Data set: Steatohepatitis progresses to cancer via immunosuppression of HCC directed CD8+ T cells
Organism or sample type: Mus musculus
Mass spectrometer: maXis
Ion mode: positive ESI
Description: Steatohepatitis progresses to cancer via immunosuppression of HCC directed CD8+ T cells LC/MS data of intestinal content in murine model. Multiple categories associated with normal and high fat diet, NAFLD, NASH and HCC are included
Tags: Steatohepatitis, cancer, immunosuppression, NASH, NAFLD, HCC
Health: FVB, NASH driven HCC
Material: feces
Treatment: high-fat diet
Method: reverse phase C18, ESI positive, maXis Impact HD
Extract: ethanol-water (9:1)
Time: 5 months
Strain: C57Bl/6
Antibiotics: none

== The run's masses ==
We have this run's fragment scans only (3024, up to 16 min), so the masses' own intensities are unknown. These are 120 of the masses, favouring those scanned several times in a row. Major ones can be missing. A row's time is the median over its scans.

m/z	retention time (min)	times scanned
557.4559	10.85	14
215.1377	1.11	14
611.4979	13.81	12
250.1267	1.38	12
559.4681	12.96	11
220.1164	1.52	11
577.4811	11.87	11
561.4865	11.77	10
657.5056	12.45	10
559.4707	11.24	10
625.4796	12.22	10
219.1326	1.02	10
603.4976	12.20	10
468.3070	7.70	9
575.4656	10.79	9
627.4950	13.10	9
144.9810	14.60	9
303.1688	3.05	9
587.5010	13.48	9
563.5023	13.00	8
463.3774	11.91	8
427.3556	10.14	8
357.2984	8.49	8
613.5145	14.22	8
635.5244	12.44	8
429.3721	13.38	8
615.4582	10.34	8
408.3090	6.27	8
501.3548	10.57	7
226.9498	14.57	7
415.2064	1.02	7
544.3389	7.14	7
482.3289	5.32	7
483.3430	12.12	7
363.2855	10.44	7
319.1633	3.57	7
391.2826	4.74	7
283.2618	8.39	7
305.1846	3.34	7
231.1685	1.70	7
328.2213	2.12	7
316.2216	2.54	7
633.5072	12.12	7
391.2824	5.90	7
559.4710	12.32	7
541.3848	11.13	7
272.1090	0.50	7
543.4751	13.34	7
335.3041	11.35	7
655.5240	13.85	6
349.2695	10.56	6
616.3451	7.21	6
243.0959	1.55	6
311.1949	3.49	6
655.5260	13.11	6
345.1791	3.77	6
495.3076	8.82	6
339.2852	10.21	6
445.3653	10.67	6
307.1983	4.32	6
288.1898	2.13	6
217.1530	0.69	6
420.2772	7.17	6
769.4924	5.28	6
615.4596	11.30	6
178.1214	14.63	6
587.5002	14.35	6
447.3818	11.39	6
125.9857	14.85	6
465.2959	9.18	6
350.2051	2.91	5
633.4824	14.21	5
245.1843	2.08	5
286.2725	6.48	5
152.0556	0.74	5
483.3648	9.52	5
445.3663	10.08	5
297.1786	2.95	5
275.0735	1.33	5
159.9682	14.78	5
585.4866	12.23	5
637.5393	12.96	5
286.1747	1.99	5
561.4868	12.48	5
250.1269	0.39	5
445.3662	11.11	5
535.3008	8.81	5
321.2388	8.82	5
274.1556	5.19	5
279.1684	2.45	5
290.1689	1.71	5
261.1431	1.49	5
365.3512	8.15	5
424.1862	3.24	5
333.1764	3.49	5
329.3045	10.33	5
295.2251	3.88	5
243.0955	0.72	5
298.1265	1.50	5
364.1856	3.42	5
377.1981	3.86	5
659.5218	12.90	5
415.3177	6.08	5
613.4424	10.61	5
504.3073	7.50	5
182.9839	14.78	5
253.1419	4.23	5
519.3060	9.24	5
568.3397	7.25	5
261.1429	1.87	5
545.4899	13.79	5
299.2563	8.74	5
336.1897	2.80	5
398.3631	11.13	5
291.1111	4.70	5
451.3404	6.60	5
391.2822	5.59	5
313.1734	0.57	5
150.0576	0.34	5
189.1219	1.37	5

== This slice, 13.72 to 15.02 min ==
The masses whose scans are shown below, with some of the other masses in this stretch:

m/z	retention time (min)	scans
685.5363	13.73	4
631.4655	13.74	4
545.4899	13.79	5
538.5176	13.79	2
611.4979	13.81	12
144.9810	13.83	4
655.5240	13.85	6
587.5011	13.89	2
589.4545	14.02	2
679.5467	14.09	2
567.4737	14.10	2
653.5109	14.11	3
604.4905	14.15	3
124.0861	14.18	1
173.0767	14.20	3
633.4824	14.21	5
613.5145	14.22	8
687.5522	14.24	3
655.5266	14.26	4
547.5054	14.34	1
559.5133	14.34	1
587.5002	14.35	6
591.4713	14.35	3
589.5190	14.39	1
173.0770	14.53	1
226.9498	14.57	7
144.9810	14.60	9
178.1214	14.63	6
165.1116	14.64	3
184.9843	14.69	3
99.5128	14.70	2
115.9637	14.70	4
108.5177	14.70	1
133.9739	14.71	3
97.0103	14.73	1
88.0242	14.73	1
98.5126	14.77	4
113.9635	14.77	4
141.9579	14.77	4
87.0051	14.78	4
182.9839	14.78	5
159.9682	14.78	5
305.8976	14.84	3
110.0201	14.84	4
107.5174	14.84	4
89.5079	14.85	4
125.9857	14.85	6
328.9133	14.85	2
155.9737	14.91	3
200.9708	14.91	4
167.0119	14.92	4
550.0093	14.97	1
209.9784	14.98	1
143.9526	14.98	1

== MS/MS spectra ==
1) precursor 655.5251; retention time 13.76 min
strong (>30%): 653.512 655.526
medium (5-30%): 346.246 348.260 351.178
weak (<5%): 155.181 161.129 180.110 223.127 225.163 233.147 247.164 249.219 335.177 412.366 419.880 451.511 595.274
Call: Reads as inorganic or metal-containing ion. A better scan would help confirm this. (p = 0.72)

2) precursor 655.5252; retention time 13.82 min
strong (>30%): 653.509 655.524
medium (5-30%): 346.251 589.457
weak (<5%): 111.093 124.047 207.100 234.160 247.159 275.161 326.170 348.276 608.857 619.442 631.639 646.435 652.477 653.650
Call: Reads as inorganic or metal-containing ion. A better scan would help confirm this. (p = 0.78)

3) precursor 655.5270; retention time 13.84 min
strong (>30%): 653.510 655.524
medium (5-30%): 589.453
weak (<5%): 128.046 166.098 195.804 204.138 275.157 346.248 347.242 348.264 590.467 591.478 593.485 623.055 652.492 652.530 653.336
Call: Reads as inorganic or metal-containing ion. A better scan would help confirm this. (p = 0.77)

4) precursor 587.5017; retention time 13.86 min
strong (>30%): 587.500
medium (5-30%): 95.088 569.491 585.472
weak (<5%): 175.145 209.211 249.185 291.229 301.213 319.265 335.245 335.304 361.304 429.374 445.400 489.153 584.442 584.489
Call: Best ion formula, uncertain: C38H67O4+. A better scan would help confirm this.

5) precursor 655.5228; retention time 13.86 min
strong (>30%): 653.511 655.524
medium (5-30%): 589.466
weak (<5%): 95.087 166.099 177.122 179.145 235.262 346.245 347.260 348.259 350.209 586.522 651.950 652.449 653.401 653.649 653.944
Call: Reads as inorganic or metal-containing ion. A better scan would help confirm this. (p = 0.78)

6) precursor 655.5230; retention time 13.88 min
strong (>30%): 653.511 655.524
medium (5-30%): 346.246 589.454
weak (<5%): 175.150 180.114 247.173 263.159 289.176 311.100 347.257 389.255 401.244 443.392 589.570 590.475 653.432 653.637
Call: Reads as inorganic or metal-containing ion. A better scan would help confirm this. (p = 0.78)

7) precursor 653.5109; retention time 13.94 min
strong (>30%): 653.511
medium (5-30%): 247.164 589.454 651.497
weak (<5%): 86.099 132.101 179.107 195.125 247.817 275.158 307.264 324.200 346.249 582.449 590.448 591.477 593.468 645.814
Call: Best ion formula, uncertain: C40H70NaO5+. Another ion of the same compound would help confirm this.

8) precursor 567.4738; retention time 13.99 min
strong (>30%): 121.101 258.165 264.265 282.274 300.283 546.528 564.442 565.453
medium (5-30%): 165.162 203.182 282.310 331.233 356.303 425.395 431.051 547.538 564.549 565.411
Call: Fragments with one fitting formula: 121.101 C9H13+. No confident formula. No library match.

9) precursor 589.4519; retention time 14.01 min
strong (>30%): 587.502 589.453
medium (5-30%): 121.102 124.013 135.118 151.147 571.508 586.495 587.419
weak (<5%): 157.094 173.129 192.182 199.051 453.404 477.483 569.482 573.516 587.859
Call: Fragments with one fitting formula: 151.147 C11H19+, 121.102 C9H13+. No confident formula. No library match.

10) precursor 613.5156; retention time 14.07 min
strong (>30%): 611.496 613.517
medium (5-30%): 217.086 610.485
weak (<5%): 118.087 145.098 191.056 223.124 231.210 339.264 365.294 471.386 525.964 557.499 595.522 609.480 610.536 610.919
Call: Best ion formula, uncertain: C40H69O4+. A better scan would help confirm this.

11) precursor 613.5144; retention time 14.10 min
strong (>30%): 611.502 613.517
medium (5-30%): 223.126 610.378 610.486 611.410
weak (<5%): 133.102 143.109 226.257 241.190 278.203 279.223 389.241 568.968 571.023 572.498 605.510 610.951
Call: Best ion formula, uncertain: C40H69O4+. A better scan would help confirm this.

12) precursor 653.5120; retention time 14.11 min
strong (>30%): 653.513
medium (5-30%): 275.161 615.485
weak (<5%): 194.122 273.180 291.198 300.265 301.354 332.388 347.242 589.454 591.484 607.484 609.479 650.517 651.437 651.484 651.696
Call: Best ion formula, uncertain: C40H70NaO5+. Another ion of the same compound would help confirm this.

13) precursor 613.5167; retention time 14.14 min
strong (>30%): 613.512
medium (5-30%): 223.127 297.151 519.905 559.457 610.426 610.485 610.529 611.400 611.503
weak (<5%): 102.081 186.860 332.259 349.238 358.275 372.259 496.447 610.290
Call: Best ion formula, uncertain: C40H69O4+. A better scan would help confirm this.

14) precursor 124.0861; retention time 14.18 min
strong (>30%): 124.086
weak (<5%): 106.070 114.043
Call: The ion is C6H10N3+. A better scan would help confirm this.

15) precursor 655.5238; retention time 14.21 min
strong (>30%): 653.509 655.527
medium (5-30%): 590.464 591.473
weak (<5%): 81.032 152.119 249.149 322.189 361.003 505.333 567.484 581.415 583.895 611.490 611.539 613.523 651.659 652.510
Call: Best ion formula, uncertain: C40H72NaO5+. A better scan would help confirm this.

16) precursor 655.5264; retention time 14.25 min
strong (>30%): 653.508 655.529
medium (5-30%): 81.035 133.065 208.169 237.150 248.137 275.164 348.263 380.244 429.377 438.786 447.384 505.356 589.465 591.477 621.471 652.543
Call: Best ion formula, uncertain: C40H72NaO5+. A better scan would help confirm this.

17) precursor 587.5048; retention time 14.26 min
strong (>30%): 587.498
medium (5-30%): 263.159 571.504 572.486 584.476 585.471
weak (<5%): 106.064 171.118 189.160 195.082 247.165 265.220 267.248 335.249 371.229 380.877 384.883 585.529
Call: Best ion formula, uncertain: C38H67O4+. A better scan would help confirm this.

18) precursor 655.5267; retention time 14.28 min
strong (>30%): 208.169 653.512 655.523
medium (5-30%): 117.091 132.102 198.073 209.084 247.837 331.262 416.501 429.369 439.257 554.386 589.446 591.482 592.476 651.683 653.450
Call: Best ion formula, uncertain: C40H72NaO5+. A better scan would help confirm this.

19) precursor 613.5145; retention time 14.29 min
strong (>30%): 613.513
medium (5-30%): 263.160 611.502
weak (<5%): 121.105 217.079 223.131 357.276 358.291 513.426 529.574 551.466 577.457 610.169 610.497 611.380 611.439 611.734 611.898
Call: Best ion formula, uncertain: C40H69O4+. A better scan would help confirm this.

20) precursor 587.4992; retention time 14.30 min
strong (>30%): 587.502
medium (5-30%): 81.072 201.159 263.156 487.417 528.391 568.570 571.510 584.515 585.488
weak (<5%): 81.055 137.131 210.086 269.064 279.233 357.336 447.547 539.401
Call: Best ion formula, uncertain: C38H67O4+. A better scan would help confirm this.

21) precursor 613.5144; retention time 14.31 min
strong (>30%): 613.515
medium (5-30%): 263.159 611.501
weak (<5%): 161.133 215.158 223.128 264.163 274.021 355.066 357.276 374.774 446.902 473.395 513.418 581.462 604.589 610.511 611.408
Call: Best ion formula, uncertain: C40H69O4+. A better scan would help confirm this.

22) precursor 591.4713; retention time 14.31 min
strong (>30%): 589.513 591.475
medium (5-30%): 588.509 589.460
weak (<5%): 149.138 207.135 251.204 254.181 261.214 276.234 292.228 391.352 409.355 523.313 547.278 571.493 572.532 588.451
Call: Fragments with one fitting formula: 149.138 C5H17N4O+. No confident formula. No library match.

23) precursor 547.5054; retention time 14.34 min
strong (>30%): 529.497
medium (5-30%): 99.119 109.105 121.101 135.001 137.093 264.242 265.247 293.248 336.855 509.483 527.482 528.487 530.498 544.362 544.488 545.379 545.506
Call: Precursor loses H2O to 529.497. Ranked ion formulas (unconfirmed): C36H67O3+ 0.79. The first would be C36H66O3 as [M+H]+. Under C36H67O3+: assigned product ions: 529.497 C36H65O2+, 293.248 C19H33O2+, 121.101 C9H13+. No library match.

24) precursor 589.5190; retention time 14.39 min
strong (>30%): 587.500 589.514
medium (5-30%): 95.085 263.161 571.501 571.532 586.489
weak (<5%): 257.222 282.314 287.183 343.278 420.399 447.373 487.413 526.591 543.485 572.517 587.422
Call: Best ion formula, uncertain: C38H69O4+. A better scan would help confirm this.

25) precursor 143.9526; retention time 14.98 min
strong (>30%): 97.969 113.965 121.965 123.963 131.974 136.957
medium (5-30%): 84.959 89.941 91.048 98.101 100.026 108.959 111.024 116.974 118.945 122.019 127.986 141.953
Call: Reads as inorganic or metal-containing ion. (p = 0.80)

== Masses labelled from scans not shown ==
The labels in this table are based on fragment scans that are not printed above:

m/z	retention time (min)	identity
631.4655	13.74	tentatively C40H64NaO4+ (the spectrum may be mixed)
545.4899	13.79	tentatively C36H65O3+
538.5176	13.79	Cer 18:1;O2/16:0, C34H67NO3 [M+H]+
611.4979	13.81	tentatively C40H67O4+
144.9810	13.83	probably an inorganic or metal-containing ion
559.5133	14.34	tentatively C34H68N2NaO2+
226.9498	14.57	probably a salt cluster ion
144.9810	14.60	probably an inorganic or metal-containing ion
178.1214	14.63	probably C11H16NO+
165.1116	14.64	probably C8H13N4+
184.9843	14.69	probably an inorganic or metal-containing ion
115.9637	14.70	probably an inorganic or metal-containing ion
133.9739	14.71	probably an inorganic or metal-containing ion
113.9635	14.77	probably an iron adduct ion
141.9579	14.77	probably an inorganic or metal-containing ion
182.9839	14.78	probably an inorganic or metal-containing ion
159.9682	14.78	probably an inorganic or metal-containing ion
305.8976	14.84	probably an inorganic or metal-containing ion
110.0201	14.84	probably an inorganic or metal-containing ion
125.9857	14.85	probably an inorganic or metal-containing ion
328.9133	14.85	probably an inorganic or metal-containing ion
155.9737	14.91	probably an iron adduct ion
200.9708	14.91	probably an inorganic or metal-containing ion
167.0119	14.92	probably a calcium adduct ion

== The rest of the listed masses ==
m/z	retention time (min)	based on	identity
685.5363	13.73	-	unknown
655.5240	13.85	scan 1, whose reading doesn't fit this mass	unknown
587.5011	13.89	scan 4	tentatively C38H67O4+
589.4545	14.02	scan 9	unknown
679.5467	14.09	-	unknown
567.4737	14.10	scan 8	unknown
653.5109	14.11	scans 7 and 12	tentatively C40H70NaO5+
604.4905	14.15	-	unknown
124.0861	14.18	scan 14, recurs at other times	probably C6H10N3+ (perhaps background, or a peak's tail)
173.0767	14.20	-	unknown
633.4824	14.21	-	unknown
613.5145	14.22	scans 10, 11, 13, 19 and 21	tentatively C40H69O4+
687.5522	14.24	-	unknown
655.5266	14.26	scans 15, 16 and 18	tentatively C40H72NaO5+
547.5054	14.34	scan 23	unknown
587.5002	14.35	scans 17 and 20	tentatively C38H67O4+
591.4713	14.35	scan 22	unknown
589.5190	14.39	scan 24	tentatively C38H69O4+
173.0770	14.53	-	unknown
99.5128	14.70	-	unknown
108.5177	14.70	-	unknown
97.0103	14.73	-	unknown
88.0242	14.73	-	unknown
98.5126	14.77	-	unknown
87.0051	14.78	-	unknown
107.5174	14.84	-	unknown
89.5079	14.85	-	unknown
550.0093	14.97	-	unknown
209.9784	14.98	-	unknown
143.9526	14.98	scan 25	probably an inorganic or metal-containing ion